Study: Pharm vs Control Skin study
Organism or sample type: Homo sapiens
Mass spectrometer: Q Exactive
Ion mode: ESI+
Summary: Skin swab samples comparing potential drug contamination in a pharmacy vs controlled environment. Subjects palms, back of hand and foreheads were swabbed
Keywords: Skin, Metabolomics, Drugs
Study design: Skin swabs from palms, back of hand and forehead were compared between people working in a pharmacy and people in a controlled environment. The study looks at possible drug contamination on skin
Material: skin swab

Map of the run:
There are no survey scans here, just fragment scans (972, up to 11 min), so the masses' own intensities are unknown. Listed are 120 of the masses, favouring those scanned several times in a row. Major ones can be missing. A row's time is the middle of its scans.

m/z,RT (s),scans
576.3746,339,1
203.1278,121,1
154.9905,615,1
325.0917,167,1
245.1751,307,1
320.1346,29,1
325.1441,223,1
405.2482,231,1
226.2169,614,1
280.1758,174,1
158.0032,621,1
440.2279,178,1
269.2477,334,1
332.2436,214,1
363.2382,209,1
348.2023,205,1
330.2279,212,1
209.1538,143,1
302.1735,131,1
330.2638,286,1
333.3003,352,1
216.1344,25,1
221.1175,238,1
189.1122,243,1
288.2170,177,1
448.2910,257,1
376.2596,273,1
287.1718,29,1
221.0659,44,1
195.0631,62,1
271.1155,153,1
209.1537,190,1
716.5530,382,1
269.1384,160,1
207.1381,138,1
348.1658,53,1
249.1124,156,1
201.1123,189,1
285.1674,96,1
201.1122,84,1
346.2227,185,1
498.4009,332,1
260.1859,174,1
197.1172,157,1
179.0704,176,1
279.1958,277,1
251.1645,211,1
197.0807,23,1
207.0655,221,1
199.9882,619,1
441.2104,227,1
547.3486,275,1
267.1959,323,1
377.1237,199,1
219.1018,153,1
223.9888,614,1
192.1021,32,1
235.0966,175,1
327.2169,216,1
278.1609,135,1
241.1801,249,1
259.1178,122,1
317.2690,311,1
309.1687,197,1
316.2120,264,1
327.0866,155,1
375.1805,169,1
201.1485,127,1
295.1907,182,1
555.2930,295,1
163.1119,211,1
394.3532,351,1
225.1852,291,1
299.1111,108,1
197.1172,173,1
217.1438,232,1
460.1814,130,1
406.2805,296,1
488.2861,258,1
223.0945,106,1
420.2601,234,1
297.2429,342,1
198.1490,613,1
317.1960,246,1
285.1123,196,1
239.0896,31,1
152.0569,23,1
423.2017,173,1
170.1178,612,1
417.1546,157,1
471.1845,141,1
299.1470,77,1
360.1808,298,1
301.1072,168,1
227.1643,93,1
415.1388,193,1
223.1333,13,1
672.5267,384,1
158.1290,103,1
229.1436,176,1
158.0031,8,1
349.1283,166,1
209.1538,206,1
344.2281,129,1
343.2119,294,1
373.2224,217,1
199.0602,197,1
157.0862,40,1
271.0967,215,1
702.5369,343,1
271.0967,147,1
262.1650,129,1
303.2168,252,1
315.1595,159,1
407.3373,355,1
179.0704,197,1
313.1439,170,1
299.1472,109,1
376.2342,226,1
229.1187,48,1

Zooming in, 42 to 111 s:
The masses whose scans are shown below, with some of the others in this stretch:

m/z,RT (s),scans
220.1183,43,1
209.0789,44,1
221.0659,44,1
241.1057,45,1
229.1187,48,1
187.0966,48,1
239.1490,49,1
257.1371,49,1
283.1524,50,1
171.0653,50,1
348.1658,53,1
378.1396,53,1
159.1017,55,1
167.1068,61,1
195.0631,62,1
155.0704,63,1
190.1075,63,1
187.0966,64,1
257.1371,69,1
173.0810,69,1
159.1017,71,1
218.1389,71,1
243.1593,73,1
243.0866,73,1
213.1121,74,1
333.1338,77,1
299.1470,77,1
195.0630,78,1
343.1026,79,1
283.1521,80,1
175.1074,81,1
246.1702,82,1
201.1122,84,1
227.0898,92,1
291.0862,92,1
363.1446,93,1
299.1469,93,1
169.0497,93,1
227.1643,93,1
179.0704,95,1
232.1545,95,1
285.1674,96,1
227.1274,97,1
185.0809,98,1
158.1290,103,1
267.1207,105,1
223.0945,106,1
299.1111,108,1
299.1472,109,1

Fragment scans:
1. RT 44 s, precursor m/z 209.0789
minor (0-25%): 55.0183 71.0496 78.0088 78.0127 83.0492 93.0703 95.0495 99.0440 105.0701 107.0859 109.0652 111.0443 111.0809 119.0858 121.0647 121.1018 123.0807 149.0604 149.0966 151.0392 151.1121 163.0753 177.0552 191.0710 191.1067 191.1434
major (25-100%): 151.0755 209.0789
Ion C9H14NaO4+, likely [M+Na]+ of C9H14O4; structure open. This ion alone may not settle the call. Estimated probability 0.80.
Peaks: 55.0183 C3H3O+; 71.0496 C4H7O+; 83.0492 C5H7O+; 93.0703 C7H9+; 95.0495 C6H7O+; 99.0440 C5H7O2+; 105.0701 C8H9+; 107.0859 C8H11+; 109.0652 C7H9O+; 111.0443 C6H7O2+ loss of C3H7NaO2; 111.0809 C7H11O+ loss of C2H3NaO3; 121.0647 C8H9O+; 149.0604 C9H9O2+; 151.0755 C9H11O2+; 209.0789 C9H14NaO4+ (precursor)

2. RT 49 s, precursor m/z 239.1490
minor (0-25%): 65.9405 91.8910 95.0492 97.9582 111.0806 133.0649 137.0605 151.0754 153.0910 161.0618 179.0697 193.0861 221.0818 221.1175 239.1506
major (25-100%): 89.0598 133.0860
[M+H]+ of C10H22O6, probably pentaethylene glycol, OCCOCCOCCOCCOCCO. Estimated probability 0.87. Class: Organooxygen compounds.
Peaks: 89.0598 C4H9O2+ from *CCOCCO; 95.0492 C6H7O+; 111.0806 C7H11O+; 133.0860 C6H13O3+ from *CCOCCOCCO; 137.0605 C8H9O2+; 151.0754 C9H11O2+; 153.0910 C9H13O2+; 239.1506 C10H23O6+ (precursor)
Possible structures for C10H22O6 [M+H]+ (probability): pentaethylene glycol, OCCOCCOCCOCCOCCO, p=0.87; something else, p=0.13

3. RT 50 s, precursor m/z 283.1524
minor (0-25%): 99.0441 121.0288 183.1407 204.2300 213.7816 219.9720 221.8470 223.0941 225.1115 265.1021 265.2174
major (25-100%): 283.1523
Best ion formula, uncertain: C13H24NaO5+. This scan alone may not settle the call.

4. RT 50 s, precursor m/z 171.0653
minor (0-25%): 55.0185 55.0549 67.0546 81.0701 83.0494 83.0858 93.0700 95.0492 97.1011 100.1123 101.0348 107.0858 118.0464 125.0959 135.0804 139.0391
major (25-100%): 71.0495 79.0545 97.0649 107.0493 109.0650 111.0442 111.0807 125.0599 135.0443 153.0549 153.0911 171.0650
Ion C8H11O4+, likely [M+H]+ of C8H10O4; structure open. Estimated probability 0.77.
Peaks: 55.0185 C3H3O+; 55.0549 C4H7+; 67.0546 C5H7+; 71.0495 C4H7O+; 79.0545 C6H7+ loss of C2H4O4; 81.0701 C6H9+ loss of C2H2O4; 83.0494 C5H7O+ loss of C3H4O3; 83.0858 C6H11+ loss of C2O4; 93.0700 C7H9+ loss of CH2O4; 95.0492 C6H7O+ loss of C2H4O3; 97.0649 C6H9O+ loss of C2H2O3; 107.0493 C7H7O+ loss of CH2O2 + H2O; 109.0650 C7H9O+ loss of CH2O3; 111.0442 C6H7O2+ loss of C2H4O2; 125.0599 C7H9O2+ loss of CH2O2; 135.0443 C8H7O2+ loss of 2 H2O; 139.0391 C7H7O3+ loss of CH4O; 153.0549 C8H9O3+ loss of H2O; 171.0650 C8H11O4+ (precursor)
Possible structures for C8H10O4 [M+H]+ (probability): 3,4-dihydroxyphenylglycol, OCC(O)c1ccc(O)c(O)c1, p=0.07; 1,6-dihydroxy-2-methylcyclohexa-2,4-dienecarboxylic acid, CC1=CC=CC(O)C1(O)C(=O)O, p=0.03; something else, p=0.90

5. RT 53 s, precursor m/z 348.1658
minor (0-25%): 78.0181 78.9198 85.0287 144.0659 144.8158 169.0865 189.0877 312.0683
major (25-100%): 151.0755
Ion C15H26NO8+, likely [M+NH4]+ of C15H22O8; structure open. Estimated probability 0.75.
Peaks: 85.0287 C4H5O2+; 151.0755 C9H11O2+; 169.0865 C9H13O3+
Possible structures for C15H22O8 [M+NH4]+ (probability): COc1cc(CCO)ccc1OC1OC(CO)C(O)C(O)C1O, p=0.13; 1-(p-Hydroxyphenyl)propylene glycol 4'-glucoside, CC(O)C(O)c1ccc(OC2OC(CO)C(O)C(O)C2O)cc1, p=0.04; COc1cc(CCOC2OC(CO)C(O)C(O)C2O)ccc1O, p=0.04; something else, p=0.79

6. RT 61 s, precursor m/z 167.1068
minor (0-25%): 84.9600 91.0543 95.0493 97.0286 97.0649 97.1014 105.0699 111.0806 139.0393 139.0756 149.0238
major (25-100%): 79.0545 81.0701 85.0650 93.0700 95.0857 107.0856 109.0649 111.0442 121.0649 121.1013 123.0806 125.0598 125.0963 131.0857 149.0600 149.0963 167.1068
Ion C10H15O2+, likely [M+H]+ of C10H14O2; structure open. Estimated probability 0.85.
Peaks: 79.0545 C6H7+ loss of C4H8O2; 81.0701 C6H9+ loss of C4H6O2; 85.0650 C5H9O+ loss of C5H6O; 91.0543 C7H7+ loss of C3H8O2; 93.0700 C7H9+ loss of C3H6O2; 95.0493 C6H7O+ loss of C4H8O; 95.0857 C7H11+ loss of C3H4O2; 97.0286 C5H5O2+ loss of C5H10; 97.0649 C6H9O+ loss of C4H6O; 97.1014 C7H13+ loss of C3H2O2; 105.0699 C8H9+ loss of C2H6O2; 107.0856 C8H11+ loss of C2H4O2; 109.0649 C7H9O+ loss of C3H6O; 111.0442 C6H7O2+ loss of C4H8; 111.0806 C7H11O+ loss of C3H4O; 121.0649 C8H9O+ loss of C2H6O; 121.1013 C9H13+ loss of CH2O2; 125.0598 C7H9O2+ loss of C3H6; 131.0857 C10H11+ loss of 2 H2O; 139.0756 C8H11O2+ loss of C2H4; 149.0963 C10H13O+ loss of H2O; 167.1068 C10H15O2+ (precursor)

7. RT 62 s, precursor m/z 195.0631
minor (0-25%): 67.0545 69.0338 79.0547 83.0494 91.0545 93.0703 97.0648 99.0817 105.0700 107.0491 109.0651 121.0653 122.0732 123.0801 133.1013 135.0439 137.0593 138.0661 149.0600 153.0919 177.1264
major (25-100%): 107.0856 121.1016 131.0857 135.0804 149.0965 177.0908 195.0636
Best ion formula, uncertain: C8H12NaO4+.

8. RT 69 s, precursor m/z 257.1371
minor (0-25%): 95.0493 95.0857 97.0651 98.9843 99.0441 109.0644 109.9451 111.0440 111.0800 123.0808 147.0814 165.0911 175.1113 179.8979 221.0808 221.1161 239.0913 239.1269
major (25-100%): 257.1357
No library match. No formula scored well. Losses from the precursor: H2O to 239.1269, 2 H2O to 221.1161, C6H10O4 to 111.0800. By mass alone: 165.0911 C10H13O2+, 111.0440 C6H7O2+, 99.0441 C5H7O2+, 97.0651 C6H9O+, 95.0857 C7H11+, 95.0493 C6H7O+.

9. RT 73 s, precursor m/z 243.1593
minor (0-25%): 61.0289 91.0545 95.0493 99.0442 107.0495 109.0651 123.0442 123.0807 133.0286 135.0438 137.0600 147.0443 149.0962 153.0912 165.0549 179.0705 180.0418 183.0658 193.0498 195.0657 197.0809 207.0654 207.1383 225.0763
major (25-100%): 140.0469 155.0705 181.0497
Best ion formula, uncertain: C13H23O4+. Estimated probability 0.77.
Peaks: 61.0289 C2H5O2+; 91.0545 C7H7+; 95.0493 C6H7O+; 109.0651 C7H9O+; 123.0442 C7H7O2+; 140.0469 C7H8O3+•; 149.0962 C10H13O+; 155.0705 C8H11O3+ loss of C5H12O

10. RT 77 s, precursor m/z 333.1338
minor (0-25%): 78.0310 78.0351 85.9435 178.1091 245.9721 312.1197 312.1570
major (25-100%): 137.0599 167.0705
Best ion formula, uncertain: C18H21O6+. Estimated probability 0.86.
Peaks: 137.0599 C8H9O2+; 167.0705 C9H11O3+

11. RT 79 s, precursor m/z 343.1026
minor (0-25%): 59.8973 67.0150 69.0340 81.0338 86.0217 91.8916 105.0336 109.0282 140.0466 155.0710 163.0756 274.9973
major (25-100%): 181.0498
Likely COc1cc(C(=O)OCC2OC(O)C(O)C(O)C2O)cc(OC)c1O or a close isomer (C15H20O10, [M+H-H2O]+). Estimated probability 0.70.
Peaks: 69.0340 C4H5O+; 81.0338 C5H5O+; 105.0336 C7H5O+; 109.0282 C6H5O2+; 155.0710 C8H11O3+; 163.0756 C10H11O2+; 181.0498 C9H9O4+

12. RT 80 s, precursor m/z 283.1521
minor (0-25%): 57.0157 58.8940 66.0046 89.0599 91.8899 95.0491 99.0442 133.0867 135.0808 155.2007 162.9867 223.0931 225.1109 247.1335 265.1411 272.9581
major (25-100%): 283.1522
Best ion formula, uncertain: C13H24NaO5+. This spectrum alone may not be enough to confirm it. Estimated probability 0.72.
Peaks: 89.0599 C4H9O2+; 95.0491 C6H7O+; 99.0442 C5H7O2+; 133.0867 C6H13O3+; 135.0808 C9H11O+; 225.1109 C10H18NaO4+ loss of C3H6O; 265.1411 C13H22NaO4+ loss of H2O; 283.1522 C13H24NaO5+ (precursor)

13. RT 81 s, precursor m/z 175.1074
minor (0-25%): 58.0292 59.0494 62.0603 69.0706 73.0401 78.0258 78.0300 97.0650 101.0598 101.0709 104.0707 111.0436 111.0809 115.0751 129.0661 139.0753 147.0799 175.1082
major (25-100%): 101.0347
Ion C7H15N2O3+, likely [M+H]+ of C7H14N2O3; structure open. Estimated probability 0.83.
Peaks: 58.0292 C2H4NO+; 59.0494 C3H7O+; 73.0401 C2H5N2O+; 97.0650 C6H9O+ loss of CH6N2O2; 101.0347 C3H5N2O2+ loss of C4H10O; 101.0598 C5H9O2+ loss of C2H6N2O; 101.0709 C4H9N2O+ loss of C3H6O2; 104.0707 C4H10NO2+ loss of C3H5NO; 111.0436 C6H7O2+; 115.0751 C6H11O2+ loss of CH4N2O; 129.0661 C5H9N2O2+ loss of C2H6O; 175.1082 C7H15N2O3+ (precursor)
Possible structures for C7H14N2O3 [M+H]+ (probability): 4,5-diethoxyimidazolidin-2-one, CCOC1NC(=O)NC1OCC, p=0.34; something else, p=0.66

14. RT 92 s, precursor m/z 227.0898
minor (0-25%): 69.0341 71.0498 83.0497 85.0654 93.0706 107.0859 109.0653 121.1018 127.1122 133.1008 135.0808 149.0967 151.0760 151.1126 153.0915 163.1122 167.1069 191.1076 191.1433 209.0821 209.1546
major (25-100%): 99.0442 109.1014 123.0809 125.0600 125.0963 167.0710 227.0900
Best ion formula, uncertain: C9H16NaO5+. This ion alone may not settle the call. Estimated probability 0.59.
Peaks: 69.0341 C4H5O+; 71.0498 C4H7O+; 83.0497 C5H7O+; 85.0654 C5H9O+; 93.0706 C7H9+; 99.0442 C5H7O2+; 107.0859 C8H11+; 109.0653 C7H9O+; 109.1014 C8H13+; 125.0600 C7H9O2+; 135.0808 C9H11O+; 151.0760 C9H11O2+; 153.0915 C9H13O2+; 167.0710 C9H11O3+; 227.0900 C9H16NaO5+ (precursor)

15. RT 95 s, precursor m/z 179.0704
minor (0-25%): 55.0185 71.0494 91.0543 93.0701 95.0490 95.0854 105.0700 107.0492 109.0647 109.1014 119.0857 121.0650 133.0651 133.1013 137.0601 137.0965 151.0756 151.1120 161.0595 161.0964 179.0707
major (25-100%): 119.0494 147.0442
Tentatively Methyl 4-hydroxycinnamate, COC(=O)C=Cc1ccc(O)cc1 or a related isomer (C10H10O3, [M+H]+). Estimated probability 0.53.
Peaks: 55.0185 C3H3O+; 71.0494 C4H7O+; 91.0543 C7H7+ loss of C3H4O3; 105.0700 C8H9+ loss of C2H2O3; 107.0492 C7H7O+ loss of C3H4O2; 109.0647 C7H9O+ loss of C3H2O2; 119.0494 C8H7O+ loss of C2H4O2; 121.0650 C8H9O+ loss of C2H2O2; 133.0651 C9H9O+ loss of CH2O2; 137.0601 C8H9O2+ loss of C2H2O; 147.0442 C9H7O2+ loss of CH4O; 151.0756 C9H11O2+ loss of CO; 161.0595 C10H9O2+ loss of H2O; 179.0707 C10H11O3+ (precursor)
Possible structures for C10H10O3 [M+H]+ (probability): Methyl 4-hydroxycinnamate, COC(=O)C=Cc1ccc(O)cc1, p=0.39; Coniferyl aldehyde, COc1cc(C=CC=O)ccc1O, p=0.07; something else, p=0.54

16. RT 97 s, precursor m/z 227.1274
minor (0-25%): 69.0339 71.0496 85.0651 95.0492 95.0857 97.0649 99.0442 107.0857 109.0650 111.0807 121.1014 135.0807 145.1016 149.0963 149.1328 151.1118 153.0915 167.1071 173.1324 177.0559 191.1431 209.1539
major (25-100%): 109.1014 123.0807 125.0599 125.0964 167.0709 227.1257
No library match. Tentative formulas, best first: C12H19O4+ 0.86. The first would be C12H18O4 as [M+H]+. Assuming C12H19O4+: assigned product ions: 167.1071 C10H15O2+, 167.0709 C9H11O3+, 153.0915 C9H13O2+, 151.1118 C10H15O+, 149.1328 C11H17+, 149.0963 C10H13O+, 145.1016 C11H13+, 135.0807 C9H11O+, 125.0599 C7H9O2+, 121.1014 C9H13+, 111.0807 C7H11O+, 109.1014 C8H13+, 109.0650 C7H9O+, 107.0857 C8H11+, 99.0442 C5H7O2+, 97.0649 C6H9O+, 95.0857 C7H11+, 95.0492 C6H7O+, 85.0651 C5H9O+, 71.0496 C4H7O+, 69.0339 C4H5O+. Losses from the precursor: C2H4O2 to 167.1071, C5H8O4 to 95.0857.

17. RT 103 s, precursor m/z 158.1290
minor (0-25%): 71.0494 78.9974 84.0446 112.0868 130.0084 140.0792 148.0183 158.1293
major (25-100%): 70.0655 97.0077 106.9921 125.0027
Best ion formula, uncertain: C7H16N3O+. Some main peaks are unassigned, so the spectrum may be mixed.

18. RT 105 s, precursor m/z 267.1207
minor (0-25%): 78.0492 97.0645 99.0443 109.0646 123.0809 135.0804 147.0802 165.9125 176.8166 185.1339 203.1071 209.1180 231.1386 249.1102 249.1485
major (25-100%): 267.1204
Best ion formula, uncertain: C12H20NaO5+. This scan alone may not settle the call. Estimated probability 0.76.
Peaks: 97.0645 C6H9O+; 99.0443 C5H7O2+; 109.0646 C7H9O+; 135.0804 C9H11O+; 147.0802 C10H11O+; 209.1180 C12H17O3+; 249.1102 C12H18NaO4+ loss of H2O; 267.1204 C12H20NaO5+ (precursor)

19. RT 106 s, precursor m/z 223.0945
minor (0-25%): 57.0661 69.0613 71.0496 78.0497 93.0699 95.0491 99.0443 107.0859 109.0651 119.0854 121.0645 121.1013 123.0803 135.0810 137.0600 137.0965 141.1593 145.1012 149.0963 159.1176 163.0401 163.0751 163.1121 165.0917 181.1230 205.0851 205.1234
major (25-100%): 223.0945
Best ion formula, uncertain: C10H16NaO4+. Estimated probability 0.63.
Peaks: 71.0496 C4H7O+; 93.0699 C7H9+; 95.0491 C6H7O+; 99.0443 C5H7O2+; 107.0859 C8H11+; 109.0651 C7H9O+; 119.0854 C9H11+; 121.0645 C8H9O+; 121.1013 C9H13+; 135.0810 C9H11O+; 137.0600 C8H9O2+; 137.0965 C9H13O+ loss of CH3NaO3; 149.0963 C10H13O+; 163.0751 C10H11O2+; 165.0917 C10H13O2+; 223.0945 C10H16NaO4+ (precursor)

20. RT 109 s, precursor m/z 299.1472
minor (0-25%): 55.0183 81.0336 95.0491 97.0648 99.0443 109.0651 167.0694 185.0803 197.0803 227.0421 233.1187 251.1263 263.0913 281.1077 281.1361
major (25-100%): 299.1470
Best ion formula, uncertain: C13H24NaO6+. Estimated probability 0.59.
Peaks: 55.0183 C3H3O+; 81.0336 C5H5O+; 95.0491 C6H7O+; 97.0648 C6H9O+; 99.0443 C5H7O2+; 109.0651 C7H9O+; 185.0803 C9H13O4+; 197.0803 C10H13O4+; 251.1263 C12H20NaO4+ loss of CH4O2; 281.1361 C13H22NaO5+ loss of H2O; 299.1470 C13H24NaO6+ (precursor)

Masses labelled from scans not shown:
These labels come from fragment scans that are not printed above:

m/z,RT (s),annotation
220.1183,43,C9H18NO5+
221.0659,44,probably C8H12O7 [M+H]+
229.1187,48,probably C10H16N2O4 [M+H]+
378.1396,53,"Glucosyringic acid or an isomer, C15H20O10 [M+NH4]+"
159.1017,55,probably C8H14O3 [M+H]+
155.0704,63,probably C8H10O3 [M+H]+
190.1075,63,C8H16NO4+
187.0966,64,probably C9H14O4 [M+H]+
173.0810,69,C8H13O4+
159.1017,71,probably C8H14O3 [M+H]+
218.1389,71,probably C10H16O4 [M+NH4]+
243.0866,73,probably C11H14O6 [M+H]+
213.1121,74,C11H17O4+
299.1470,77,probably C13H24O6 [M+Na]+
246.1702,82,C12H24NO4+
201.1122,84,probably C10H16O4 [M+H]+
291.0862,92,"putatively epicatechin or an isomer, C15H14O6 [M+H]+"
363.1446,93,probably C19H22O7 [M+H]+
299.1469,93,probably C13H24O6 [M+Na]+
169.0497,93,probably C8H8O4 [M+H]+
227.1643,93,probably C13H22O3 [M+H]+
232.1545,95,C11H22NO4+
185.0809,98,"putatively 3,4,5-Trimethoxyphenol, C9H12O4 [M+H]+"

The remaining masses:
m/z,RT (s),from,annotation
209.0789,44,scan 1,probably C9H14O4 [M+Na]+
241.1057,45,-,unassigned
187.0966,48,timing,probably [M+H]+ of the molecule that gives 209.0789 (C9H14O4)
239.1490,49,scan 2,"likely pentaethylene glycol, C10H22O6 [M+H]+, usually a lab contaminant"
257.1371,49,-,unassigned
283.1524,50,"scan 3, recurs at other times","tentatively C13H24NaO5+ (perhaps background, or a peak's tail)"
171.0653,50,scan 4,probably C8H10O4 [M+H]+
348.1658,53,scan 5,probably C15H22O8 [M+NH4]+
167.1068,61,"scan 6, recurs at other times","probably C10H14O2 [M+H]+ (perhaps background, or a peak's tail)"
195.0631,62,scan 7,tentatively C8H12NaO4+
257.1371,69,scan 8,unassigned
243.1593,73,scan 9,tentatively C13H23O4+
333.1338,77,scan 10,tentatively C18H21O6+
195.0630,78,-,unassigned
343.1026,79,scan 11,"likely COc1cc(C(=O)OCC2OC(O)C(O)C(O)C2O)cc(OC)c1O or an isomer, C15H20O10 [M+H-H2O]+"
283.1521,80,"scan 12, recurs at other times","tentatively C13H24NaO5+ (perhaps background, or a peak's tail)"
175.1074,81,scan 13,probably C7H14N2O3 [M+H]+
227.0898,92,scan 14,tentatively C9H16NaO5+
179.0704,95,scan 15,"tentatively Methyl 4-hydroxycinnamate or an isomer, C10H10O3 [M+H]+"
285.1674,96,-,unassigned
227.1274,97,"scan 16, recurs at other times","unassigned (perhaps background, or a peak's tail)"
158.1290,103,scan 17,tentatively C7H16N3O+ (the spectrum may be mixed)
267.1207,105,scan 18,tentatively C12H20NaO5+
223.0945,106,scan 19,tentatively C10H16NaO4+
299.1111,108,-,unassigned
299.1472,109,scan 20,tentatively C13H24NaO6+

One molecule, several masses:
- At 44 s, 2 masses probably come from one molecule, C9H14O4: 209.0789 [M+Na]+ and 187.0966 [M+H]+.